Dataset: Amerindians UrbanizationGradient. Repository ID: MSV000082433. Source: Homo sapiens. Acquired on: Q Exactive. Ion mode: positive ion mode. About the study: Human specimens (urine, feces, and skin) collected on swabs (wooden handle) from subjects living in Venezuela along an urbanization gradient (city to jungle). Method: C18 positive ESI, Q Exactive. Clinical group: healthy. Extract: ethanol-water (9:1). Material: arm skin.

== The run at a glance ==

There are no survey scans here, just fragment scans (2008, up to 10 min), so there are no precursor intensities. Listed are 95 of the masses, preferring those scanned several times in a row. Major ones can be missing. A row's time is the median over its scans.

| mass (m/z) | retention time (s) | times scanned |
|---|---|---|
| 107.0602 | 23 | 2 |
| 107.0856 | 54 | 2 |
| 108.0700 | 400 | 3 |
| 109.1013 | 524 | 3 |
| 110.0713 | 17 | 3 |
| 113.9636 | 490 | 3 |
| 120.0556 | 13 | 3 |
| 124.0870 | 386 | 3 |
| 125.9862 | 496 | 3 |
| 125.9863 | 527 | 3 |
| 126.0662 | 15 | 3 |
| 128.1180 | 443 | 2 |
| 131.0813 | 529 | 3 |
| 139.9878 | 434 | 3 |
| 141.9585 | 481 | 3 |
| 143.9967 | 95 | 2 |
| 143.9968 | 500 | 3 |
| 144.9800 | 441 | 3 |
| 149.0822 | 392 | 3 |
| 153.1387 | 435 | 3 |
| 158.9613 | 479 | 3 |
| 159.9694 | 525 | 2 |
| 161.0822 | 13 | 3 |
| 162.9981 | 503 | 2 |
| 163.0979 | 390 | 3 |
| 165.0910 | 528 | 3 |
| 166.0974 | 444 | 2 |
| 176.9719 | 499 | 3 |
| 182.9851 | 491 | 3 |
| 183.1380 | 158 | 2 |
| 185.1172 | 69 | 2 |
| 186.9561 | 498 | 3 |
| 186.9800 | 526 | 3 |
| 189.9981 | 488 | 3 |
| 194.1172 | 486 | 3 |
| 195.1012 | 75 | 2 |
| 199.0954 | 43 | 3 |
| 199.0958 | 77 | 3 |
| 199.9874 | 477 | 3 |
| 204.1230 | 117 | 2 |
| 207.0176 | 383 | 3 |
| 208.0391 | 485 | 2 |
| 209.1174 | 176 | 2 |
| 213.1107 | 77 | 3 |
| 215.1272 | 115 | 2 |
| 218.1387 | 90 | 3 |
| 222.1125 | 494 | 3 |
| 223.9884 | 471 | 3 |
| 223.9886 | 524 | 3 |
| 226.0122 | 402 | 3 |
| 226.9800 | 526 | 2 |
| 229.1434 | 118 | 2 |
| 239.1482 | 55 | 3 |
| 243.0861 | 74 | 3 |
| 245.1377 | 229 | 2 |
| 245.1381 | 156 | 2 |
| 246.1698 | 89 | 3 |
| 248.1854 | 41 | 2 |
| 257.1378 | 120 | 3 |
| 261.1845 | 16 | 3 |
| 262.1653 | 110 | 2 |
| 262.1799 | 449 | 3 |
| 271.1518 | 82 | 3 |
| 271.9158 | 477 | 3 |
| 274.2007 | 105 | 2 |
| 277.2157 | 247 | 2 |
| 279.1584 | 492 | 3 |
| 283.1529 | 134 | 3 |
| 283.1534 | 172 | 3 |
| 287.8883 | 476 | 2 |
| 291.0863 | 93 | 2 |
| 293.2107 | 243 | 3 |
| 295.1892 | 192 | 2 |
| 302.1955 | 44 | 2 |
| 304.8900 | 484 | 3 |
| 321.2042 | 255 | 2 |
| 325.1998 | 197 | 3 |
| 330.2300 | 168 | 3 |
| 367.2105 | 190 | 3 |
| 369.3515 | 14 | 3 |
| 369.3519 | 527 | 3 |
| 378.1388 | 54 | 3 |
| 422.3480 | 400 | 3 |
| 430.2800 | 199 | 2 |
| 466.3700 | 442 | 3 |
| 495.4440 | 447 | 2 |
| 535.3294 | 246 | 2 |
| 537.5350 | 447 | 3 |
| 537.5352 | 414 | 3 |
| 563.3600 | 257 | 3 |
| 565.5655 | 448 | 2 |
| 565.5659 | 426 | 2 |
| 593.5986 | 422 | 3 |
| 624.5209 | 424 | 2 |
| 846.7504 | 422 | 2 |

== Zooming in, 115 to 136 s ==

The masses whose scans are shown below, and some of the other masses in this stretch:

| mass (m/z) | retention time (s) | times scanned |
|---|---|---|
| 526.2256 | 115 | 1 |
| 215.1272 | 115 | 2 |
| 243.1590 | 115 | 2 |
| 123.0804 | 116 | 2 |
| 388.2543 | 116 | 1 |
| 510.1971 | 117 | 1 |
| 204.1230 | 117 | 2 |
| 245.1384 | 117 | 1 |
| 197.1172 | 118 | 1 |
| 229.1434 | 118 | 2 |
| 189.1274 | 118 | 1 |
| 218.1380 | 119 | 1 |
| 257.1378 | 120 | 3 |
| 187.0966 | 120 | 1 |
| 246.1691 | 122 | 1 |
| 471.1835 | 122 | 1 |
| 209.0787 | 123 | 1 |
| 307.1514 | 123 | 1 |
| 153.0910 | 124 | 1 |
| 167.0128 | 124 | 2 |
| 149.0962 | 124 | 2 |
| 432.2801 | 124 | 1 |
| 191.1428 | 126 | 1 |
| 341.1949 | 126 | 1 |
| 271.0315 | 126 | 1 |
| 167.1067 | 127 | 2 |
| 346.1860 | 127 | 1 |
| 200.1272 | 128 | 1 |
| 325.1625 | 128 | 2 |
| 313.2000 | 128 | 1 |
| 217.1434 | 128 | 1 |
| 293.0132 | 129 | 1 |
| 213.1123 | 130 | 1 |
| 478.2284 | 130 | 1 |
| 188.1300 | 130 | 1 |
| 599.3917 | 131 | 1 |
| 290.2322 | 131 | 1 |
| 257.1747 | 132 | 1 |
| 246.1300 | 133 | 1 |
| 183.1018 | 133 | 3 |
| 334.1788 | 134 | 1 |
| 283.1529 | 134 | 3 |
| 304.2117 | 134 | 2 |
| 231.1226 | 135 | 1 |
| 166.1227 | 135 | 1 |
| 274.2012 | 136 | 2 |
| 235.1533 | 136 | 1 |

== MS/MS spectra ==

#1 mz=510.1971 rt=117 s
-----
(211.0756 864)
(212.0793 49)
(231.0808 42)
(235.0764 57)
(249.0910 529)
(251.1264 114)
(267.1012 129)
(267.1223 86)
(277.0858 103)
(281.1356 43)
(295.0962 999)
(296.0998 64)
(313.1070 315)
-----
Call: Ion C24H32NO11+, likely [M+NH4]+ of C24H28O11; structure open. Confidence 0.95.
Annotated peaks: 211.0756 C14H11O2+; 231.0808 C17H11O+; 235.0764 C16H11O2+; 249.0910 C17H13O2+; 267.1012 C17H15O3+; 267.1223 C14H19O5+; 277.0858 C18H13O3+; 313.1070 C18H17O5+

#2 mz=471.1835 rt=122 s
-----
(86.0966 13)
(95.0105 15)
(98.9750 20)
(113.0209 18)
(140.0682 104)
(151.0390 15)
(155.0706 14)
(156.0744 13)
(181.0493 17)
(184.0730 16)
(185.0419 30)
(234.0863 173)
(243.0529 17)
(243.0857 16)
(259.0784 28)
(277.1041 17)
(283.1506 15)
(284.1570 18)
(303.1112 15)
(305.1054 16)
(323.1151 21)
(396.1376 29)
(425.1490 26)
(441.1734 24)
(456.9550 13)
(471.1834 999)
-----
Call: Ion C20H32NaO11+, likely [M+Na]+ of C20H32O11; structure open. A better scan would help confirm this. Confidence 0.93.
Annotated peaks: 95.0105 C3H4NaO2+; 113.0209 C3H6NaO3+; 151.0390 C8H7O3+; 155.0706 C8H11O3+; 181.0493 C9H9O4+; 185.0419 C6H10NaO5+; 234.0863 C11H15NaO4+•; 243.0857 C11H15O6+; 259.0784 C9H16NaO7+; 277.1041 C13H18NaO5+; 283.1506 C13H24NaO5+; 441.1734 C19H30NaO10+; 471.1834 precursor
Chance of each structure for C20H32O11 [M+Na]+: COc1cc(CCCO)cc(OC)c1OC(CO)COC1OC(CO)C(O)C(O)C1O (in silico), p=0.11; COc1cc(OC(CO)COC2OC(CO)C(O)C(O)C2O)c(OC)cc1CCCO, p=0.09; something else, p=0.80

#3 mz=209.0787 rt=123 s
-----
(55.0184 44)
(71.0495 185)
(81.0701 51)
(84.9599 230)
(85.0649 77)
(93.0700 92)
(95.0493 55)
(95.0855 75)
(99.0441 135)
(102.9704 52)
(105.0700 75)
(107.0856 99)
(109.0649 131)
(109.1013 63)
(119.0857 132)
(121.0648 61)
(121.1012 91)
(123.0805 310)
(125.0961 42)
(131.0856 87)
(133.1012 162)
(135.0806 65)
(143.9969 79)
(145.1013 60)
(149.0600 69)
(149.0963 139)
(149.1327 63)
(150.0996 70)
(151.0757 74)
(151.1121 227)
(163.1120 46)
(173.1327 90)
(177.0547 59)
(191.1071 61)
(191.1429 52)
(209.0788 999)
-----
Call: Tentative composition C9H14NaO4+. Confidence 0.56.
Annotated peaks: 55.0184 C3H3O+; 71.0495 C4H7O+; 81.0701 C6H9+; 85.0649 C5H9O+; 93.0700 C7H9+; 95.0493 C6H7O+; 95.0855 C7H11+; 99.0441 C5H7O2+; 105.0700 C8H9+; 107.0856 C8H11+; 109.0649 C7H9O+; 121.0648 C8H9O+; 149.0600 C9H9O2+; 151.0757 C9H11O2+; 209.0788 precursor

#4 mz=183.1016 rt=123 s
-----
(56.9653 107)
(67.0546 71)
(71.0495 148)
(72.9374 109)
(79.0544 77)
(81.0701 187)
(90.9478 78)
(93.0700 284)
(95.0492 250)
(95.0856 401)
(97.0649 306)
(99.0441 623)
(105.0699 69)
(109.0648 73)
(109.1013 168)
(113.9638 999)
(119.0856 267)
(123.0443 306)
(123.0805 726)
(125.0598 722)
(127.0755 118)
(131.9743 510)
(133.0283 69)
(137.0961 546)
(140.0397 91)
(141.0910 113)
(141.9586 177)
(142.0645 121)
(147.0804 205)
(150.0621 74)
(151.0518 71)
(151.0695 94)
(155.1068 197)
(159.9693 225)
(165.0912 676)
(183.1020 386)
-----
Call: Ion C10H15O3+, likely [M+H]+ of C10H14O3; structure open. Confidence 0.83.
Annotated peaks: 67.0546 C5H7+; 71.0495 C4H7O+; 79.0544 C6H7+; 81.0701 C6H9+; 93.0700 C7H9+; 95.0492 C6H7O+; 95.0856 C7H11+; 97.0649 C6H9O+; 99.0441 C5H7O2+; 105.0699 C8H9+; 109.0648 C7H9O+; 109.1013 C8H13+; 119.0856 C9H11+; 123.0443 C7H7O2+; 125.0598 C7H9O2+; 127.0755 C7H11O2+; 137.0961 C9H13O+; 141.0910 C8H13O2+; 147.0804 C10H11O+; 155.1068 C9H15O2+; 165.0912 C10H13O2+; 183.1020 precursor

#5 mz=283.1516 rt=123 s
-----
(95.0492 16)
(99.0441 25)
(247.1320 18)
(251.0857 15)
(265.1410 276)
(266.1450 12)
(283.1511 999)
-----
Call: Tentative composition C13H24NaO5+. A better scan would help confirm this. Confidence 0.85.
Annotated peaks: 95.0492 C6H7O+; 99.0441 C5H7O2+; 265.1410 C13H22NaO4+; 283.1511 precursor

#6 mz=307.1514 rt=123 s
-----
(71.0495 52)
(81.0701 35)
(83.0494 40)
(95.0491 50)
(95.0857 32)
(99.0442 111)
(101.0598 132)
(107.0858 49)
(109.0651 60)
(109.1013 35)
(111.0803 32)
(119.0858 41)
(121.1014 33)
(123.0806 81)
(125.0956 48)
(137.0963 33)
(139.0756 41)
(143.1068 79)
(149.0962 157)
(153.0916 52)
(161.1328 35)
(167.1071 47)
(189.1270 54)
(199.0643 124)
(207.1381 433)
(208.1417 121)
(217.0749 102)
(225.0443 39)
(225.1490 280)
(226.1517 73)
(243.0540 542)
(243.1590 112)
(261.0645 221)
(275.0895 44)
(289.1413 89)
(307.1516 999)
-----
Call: Ion C15H24NaO5+, likely [M+Na]+ of C15H24O5; structure open. Confidence 0.81.
Annotated peaks: 71.0495 C4H7O+; 81.0701 C6H9+; 83.0494 C5H7O+; 95.0491 C6H7O+; 95.0857 C7H11+; 99.0442 C5H7O2+; 101.0598 C5H9O2+; 107.0858 C8H11+; 109.0651 C7H9O+; 109.1013 C8H13+; 111.0803 C7H11O+; 119.0858 C9H11+; 137.0963 C9H13O+; 139.0756 C8H11O2+; 143.1068 C8H15O2+; 149.0962 C10H13O+; 153.0916 C9H13O2+; 161.1328 C12H17+; 167.1071 C10H15O2+; 189.1270 C13H17O+; 207.1381 C13H19O2+; 225.1490 C13H21O3+; 243.1590 C13H23O4+; 289.1413 C15H22NaO4+; 307.1516 precursor

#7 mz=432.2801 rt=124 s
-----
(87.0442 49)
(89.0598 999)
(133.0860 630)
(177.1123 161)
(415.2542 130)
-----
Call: Likely Nonaethylene glycol, OCCOCCOCCOCCOCCOCCOCCOCCOCCO (C18H38O10, [M+NH4]+). Confidence 0.88.
Annotated peaks: 87.0442 C4H7O2+; 89.0598 C4H9O2+; 177.1123 C8H17O4+; 415.2542 C18H39O10+
Chance of each structure for C18H38O10 [M+NH4]+: Nonaethylene glycol, OCCOCCOCCOCCOCCOCCOCCOCCOCCO, p=0.88; something else, p=0.12

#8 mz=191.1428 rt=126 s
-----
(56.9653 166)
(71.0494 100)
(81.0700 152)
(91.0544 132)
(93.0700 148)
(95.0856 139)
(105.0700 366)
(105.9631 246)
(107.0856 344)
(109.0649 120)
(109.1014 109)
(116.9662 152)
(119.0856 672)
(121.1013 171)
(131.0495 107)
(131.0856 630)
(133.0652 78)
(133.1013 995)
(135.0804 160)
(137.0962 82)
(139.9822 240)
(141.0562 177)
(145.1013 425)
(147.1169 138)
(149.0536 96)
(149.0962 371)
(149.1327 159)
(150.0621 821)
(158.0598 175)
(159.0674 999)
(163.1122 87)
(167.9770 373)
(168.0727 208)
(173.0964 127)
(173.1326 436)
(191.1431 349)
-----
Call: Composition C13H19O+; not identified further. Confidence 1.00.
Annotated peaks: 71.0494 C4H7O+; 81.0700 C6H9+; 91.0544 C7H7+; 93.0700 C7H9+; 95.0856 C7H11+; 105.0700 C8H9+; 107.0856 C8H11+; 109.0649 C7H9O+; 109.1014 C8H13+; 119.0856 C9H11+; 131.0856 C10H11+; 133.0652 C9H9O+; 137.0962 C9H13O+; 145.1013 C11H13+; 147.1169 C11H15+; 149.0962 C10H13O+; 149.1327 C11H17+; 163.1122 C11H15O+; 173.1326 C13H17+; 191.1431 precursor

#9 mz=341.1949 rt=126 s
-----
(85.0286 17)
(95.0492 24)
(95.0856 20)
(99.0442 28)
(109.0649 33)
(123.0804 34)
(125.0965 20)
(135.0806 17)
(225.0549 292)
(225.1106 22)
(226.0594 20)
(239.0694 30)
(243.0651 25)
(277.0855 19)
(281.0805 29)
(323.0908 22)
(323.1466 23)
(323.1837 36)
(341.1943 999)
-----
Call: Tentative composition C18H29O6+. A better scan would help confirm this.

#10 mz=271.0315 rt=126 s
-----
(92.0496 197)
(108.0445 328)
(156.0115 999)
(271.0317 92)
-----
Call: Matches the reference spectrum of sulfamethizole. Formula C9H10N4O2S2, ion [M+H]+, structure Cc1nnc(NS(=O)(=O)c2ccc(N)cc2)s1.
Annotated peaks: 92.0496 C6H6N+; 108.0445 C6H6NO+; 156.0115 C6H6NO2S+; 271.0317 precursor

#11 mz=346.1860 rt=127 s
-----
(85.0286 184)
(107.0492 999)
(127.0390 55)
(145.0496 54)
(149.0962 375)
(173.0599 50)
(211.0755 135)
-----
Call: Tentatively Rhododendrin, CC(CCc1ccc(O)cc1)OC1OC(CO)C(O)C(O)C1O or a related isomer (C16H24O7, [M+NH4]+). Confidence 0.70.
Annotated peaks: 85.0286 C4H5O2+; 107.0492 C7H7O+; 127.0390 C6H7O3+; 145.0496 C6H9O4+; 149.0962 C10H13O+; 173.0599 C11H9O2+

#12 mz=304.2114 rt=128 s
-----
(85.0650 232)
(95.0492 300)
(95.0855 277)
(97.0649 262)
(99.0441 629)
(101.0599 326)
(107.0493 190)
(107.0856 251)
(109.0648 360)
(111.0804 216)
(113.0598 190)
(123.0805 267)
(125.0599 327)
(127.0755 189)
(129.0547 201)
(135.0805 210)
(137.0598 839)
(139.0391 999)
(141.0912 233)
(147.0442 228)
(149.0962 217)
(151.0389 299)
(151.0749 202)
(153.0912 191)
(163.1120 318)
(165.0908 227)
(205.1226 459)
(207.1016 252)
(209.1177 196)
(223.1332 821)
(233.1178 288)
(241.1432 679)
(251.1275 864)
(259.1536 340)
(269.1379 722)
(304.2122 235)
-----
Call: Composition C15H30NO5+; not identified further. Another ion of the same compound would help confirm this. Confidence 0.91.
Annotated peaks: 85.0650 C5H9O+; 95.0492 C6H7O+; 95.0855 C7H11+; 97.0649 C6H9O+; 99.0441 C5H7O2+; 101.0599 C5H9O2+; 107.0493 C7H7O+; 107.0856 C8H11+; 109.0648 C7H9O+; 111.0804 C7H11O+; 113.0598 C6H9O2+; 125.0599 C7H9O2+; 127.0755 C7H11O2+; 129.0547 C6H9O3+; 137.0598 C8H9O2+; 139.0391 C7H7O3+; 141.0912 C8H13O2+; 147.0442 C9H7O2+; 149.0962 C10H13O+; 151.0389 C8H7O3+; 151.0749 C9H11O2+; 153.0912 C9H13O2+; 163.1120 C11H15O+; 165.0908 C10H13O2+; 205.1226 C13H17O2+; 209.1177 C12H17O3+; 223.1332 C13H19O3+; 241.1432 C13H21O4+; 259.1536 C13H23O5+; 304.2122 precursor

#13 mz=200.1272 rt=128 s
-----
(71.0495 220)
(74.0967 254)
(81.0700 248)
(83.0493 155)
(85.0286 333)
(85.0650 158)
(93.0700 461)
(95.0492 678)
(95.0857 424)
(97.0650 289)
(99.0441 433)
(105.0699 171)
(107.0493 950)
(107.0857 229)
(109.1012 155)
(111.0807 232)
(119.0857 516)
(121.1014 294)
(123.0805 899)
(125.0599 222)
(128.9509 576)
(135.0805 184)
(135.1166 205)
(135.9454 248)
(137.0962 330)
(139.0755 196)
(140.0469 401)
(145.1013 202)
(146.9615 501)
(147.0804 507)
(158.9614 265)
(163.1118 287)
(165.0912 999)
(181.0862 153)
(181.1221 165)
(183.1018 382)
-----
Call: Tentative composition C10H18NO3+. Confidence 0.78.
Annotated peaks: 71.0495 C4H7O+; 81.0700 C6H9+; 83.0493 C5H7O+; 85.0286 C4H5O2+; 85.0650 C5H9O+; 93.0700 C7H9+; 95.0492 C6H7O+; 95.0857 C7H11+; 97.0650 C6H9O+; 99.0441 C5H7O2+; 105.0699 C8H9+; 107.0493 C7H7O+; 107.0857 C8H11+; 109.1012 C8H13+; 111.0807 C7H11O+; 119.0857 C9H11+; 125.0599 C7H9O2+; 137.0962 C9H13O+; 139.0755 C8H11O2+; 140.0469 C7H8O3+•; 147.0804 C10H11O+; 165.0912 C10H13O2+; 183.1018 C10H15O3+

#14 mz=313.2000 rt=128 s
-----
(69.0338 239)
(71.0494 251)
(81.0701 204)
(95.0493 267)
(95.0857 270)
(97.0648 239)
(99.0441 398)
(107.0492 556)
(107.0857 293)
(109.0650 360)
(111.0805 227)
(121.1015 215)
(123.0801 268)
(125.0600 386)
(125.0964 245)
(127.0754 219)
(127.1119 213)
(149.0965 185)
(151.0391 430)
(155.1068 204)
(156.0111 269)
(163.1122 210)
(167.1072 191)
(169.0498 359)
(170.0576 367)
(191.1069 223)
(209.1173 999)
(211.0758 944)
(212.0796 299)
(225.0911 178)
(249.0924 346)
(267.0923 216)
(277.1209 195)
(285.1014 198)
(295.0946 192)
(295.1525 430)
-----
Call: Ion C17H29O5+, likely [M+H]+ of C17H28O5; structure open. A better scan would help confirm this. Confidence 0.86.
Annotated peaks: 69.0338 C4H5O+; 71.0494 C4H7O+; 81.0701 C6H9+; 95.0493 C6H7O+; 95.0857 C7H11+; 97.0648 C6H9O+; 99.0441 C5H7O2+; 107.0492 C7H7O+; 107.0857 C8H11+; 109.0650 C7H9O+; 111.0805 C7H11O+; 125.0600 C7H9O2+; 127.0754 C7H11O2+; 127.1119 C8H15O+; 149.0965 C10H13O+; 151.0391 C8H7O3+; 155.1068 C9H15O2+; 163.1122 C11H15O+; 167.1072 C10H15O2+; 169.0498 C8H9O4+; 170.0576 C8H10O4+•; 209.1173 C12H17O3+
Chance of each structure for C17H28O5 [M+H]+: CCC1OC(=O)C(C)C(O)C(C)CC(C)C(=O)C=C(C)C1O, p=0.06; Methynolide, CCC1OC(=O)C(C)C(O)C(C)CC(C)C(=O)C=CC1(C)O, p=0.04; something else, p=0.90

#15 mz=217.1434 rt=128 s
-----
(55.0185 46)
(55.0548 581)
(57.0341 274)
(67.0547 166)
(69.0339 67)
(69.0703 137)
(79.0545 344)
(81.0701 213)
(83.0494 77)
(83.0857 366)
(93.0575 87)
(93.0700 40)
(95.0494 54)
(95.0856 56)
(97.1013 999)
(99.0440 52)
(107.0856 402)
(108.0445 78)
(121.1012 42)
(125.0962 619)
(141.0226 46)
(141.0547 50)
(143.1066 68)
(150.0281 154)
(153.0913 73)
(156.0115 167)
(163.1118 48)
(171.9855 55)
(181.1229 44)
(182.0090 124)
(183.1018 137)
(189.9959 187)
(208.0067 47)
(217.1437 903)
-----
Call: A weak lead: MG 8:0;O, C11H22O5, [M+H-H2O]+. Confidence 0.64.
Annotated peaks: 55.0185 C3H3O+; 55.0548 C4H7+; 57.0341 C3H5O+; 67.0547 C5H7+; 69.0339 C4H5O+; 69.0703 C5H9+; 79.0545 C6H7+; 81.0701 C6H9+; 83.0494 C5H7O+; 83.0857 C6H11+; 93.0700 C7H9+; 95.0494 C6H7O+; 95.0856 C7H11+; 97.1013 C7H13+; 99.0440 C5H7O2+; 107.0856 C8H11+; 143.1066 C8H15O2+; 153.0913 C9H13O2+; 163.1118 C11H15O+; 181.1229 C11H17O2+; 183.1018 C10H15O3+; 217.1437 precursor

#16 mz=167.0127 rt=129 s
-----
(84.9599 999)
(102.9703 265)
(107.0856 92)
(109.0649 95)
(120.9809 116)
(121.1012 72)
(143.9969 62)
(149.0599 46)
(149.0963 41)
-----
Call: Likely inorganic or metal-containing ion. Confidence 0.80.

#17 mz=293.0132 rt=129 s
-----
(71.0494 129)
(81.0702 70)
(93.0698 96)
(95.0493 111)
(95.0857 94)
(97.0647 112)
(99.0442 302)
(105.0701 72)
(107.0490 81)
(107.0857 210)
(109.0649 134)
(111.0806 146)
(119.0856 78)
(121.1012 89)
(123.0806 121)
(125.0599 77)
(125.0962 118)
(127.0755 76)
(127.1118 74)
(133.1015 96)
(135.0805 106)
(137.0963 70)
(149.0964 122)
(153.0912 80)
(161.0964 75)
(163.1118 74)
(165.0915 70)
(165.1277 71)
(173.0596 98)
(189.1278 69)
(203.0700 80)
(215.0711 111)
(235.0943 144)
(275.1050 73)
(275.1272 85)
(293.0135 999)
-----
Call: Comes out with scan 10, and the two masses fit one molecule, C9H10N4O2S2, as [M+H]+ there and [M+Na]+ here. That would make the ion C9H10N4NaO2S2+.

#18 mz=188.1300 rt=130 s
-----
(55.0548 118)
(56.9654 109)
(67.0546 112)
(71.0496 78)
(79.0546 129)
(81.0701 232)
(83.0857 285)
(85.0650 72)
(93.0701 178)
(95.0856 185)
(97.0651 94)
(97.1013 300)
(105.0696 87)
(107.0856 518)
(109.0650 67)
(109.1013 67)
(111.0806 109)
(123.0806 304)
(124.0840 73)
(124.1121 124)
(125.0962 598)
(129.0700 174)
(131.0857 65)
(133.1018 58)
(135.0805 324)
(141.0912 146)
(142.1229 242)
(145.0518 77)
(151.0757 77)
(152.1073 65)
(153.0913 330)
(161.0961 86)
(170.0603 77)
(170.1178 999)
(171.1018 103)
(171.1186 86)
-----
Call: Ion C9H18NO3+, likely [M+H]+ of C9H17NO3; structure open. Confidence 0.86.
Annotated peaks: 55.0548 C4H7+; 67.0546 C5H7+; 71.0496 C4H7O+; 79.0546 C6H7+; 81.0701 C6H9+; 83.0857 C6H11+; 85.0650 C5H9O+; 93.0701 C7H9+; 95.0856 C7H11+; 97.0651 C6H9O+; 97.1013 C7H13+; 105.0696 C8H9+; 107.0856 C8H11+; 109.0650 C7H9O+; 109.1013 C8H13+; 111.0806 C7H11O+; 124.1121 C8H14N+; 141.0912 C8H13O2+; 142.1229 C8H16NO+; 152.1073 C9H14NO+; 153.0913 C9H13O2+; 170.1178 C9H16NO2+; 171.1018 C9H15O3+

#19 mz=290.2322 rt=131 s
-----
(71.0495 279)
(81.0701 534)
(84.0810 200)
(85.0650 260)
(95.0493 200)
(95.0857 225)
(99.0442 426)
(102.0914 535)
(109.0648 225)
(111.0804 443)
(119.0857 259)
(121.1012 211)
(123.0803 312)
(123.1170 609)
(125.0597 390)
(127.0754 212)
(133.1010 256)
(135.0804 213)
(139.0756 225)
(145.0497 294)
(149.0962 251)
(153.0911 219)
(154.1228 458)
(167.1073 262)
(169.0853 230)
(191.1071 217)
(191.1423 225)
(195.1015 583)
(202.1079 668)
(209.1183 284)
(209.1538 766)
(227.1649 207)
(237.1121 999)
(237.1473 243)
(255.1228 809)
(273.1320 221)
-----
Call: Tentative composition C15H32NO4+. A better scan would help confirm this. Confidence 0.73.
Annotated peaks: 71.0495 C4H7O+; 81.0701 C6H9+; 85.0650 C5H9O+; 95.0493 C6H7O+; 95.0857 C7H11+; 99.0442 C5H7O2+; 109.0648 C7H9O+; 111.0804 C7H11O+; 119.0857 C9H11+; 123.1170 C9H15+; 125.0597 C7H9O2+; 127.0754 C7H11O2+; 139.0756 C8H11O2+; 145.0497 C6H9O4+; 149.0962 C10H13O+; 153.0911 C9H13O2+; 154.1228 C9H16NO+; 191.1423 C13H19O+; 209.1538 C13H21O2+; 227.1649 C13H23O3+

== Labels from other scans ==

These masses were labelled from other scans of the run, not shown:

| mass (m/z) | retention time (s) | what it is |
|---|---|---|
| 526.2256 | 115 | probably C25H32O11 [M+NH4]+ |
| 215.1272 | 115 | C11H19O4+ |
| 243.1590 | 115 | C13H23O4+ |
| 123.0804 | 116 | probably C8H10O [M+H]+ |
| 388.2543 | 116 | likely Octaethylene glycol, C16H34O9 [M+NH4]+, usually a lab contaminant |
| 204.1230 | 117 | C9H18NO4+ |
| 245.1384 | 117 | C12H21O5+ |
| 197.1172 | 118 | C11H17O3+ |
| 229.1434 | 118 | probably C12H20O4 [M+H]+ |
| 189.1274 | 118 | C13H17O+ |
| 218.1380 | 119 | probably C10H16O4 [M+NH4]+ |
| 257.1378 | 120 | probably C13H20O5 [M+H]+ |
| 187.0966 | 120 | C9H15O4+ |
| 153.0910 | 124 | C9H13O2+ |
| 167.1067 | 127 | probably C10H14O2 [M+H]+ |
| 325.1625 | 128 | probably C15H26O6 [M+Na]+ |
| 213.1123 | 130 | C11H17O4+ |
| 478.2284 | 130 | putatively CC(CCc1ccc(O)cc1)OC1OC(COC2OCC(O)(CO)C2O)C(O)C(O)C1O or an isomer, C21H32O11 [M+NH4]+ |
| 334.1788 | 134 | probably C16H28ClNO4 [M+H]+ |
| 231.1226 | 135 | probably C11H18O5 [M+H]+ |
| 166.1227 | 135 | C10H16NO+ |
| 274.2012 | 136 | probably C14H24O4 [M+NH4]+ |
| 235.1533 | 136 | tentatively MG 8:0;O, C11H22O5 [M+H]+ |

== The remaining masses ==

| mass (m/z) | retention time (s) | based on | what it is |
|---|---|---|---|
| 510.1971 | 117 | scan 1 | probably C24H28O11 [M+NH4]+ |
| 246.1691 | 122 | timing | probably [M+NH4]+ of the molecule that gives 229.1434 (C12H20O4) |
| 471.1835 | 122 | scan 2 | probably C20H32O11 [M+Na]+ |
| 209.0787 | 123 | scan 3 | tentatively C9H14NaO4+ |
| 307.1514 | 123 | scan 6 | probably C15H24O5 [M+Na]+ |
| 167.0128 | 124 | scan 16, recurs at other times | probably an inorganic or metal-containing ion (perhaps background, or a peak's tail) |
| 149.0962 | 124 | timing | probably [M+H-H2O]+ of the molecule that gives 167.1067 (C10H14O2) |
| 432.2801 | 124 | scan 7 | likely Nonaethylene glycol, C18H38O10 [M+NH4]+, usually a lab contaminant |
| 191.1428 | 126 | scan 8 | C13H19O+ |
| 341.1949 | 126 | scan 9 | tentatively C18H29O6+ |
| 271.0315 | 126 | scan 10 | putatively sulfamethizole, C9H10N4O2S2 [M+H]+, often an added standard |
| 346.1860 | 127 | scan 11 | tentatively Rhododendrin or an isomer, C16H24O7 [M+NH4]+ |
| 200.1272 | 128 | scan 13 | tentatively C10H18NO3+ |
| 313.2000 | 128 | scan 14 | probably C17H28O5 [M+H]+ |
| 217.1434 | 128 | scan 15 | tentatively MG 8:0;O, C11H22O5 [M+H-H2O]+ |
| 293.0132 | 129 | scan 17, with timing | probably [M+Na]+ of the molecule that gives 271.0315 (putatively sulfamethizole), often an added standard |
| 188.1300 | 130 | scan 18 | probably C9H17NO3 [M+H]+ |
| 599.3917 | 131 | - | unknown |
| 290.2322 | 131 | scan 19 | tentatively C15H32NO4+ |
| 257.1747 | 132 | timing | probably [M+H]+ of the molecule that gives 274.2012 (C14H24O4) |
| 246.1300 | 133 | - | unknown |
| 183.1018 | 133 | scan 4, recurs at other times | probably C10H14O3 [M+H]+ (perhaps background, or a peak's tail) |
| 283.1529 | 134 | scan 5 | tentatively C13H24NaO5+ |
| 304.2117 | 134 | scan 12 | probably C15H30NO5+ |

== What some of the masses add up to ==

- At 118 s, 2 masses probably come from one molecule, C12H20O4: 229.1434 [M+H]+ and 246.1691 [M+NH4]+.
- At 126 s, 2 masses probably come from one molecule, putatively sulfamethizole (C9H10N4O2S2), often an added standard: 271.0315 [M+H]+ and 293.0132 [M+Na]+.
- At 127 s, 2 masses probably come from one molecule, C10H14O2: 167.1067 [M+H]+ and 149.0962 [M+H-H2O]+.
- At 136 s, 2 masses probably come from one molecule, C14H24O4: 274.2012 [M+NH4]+ and 257.1747 [M+H]+.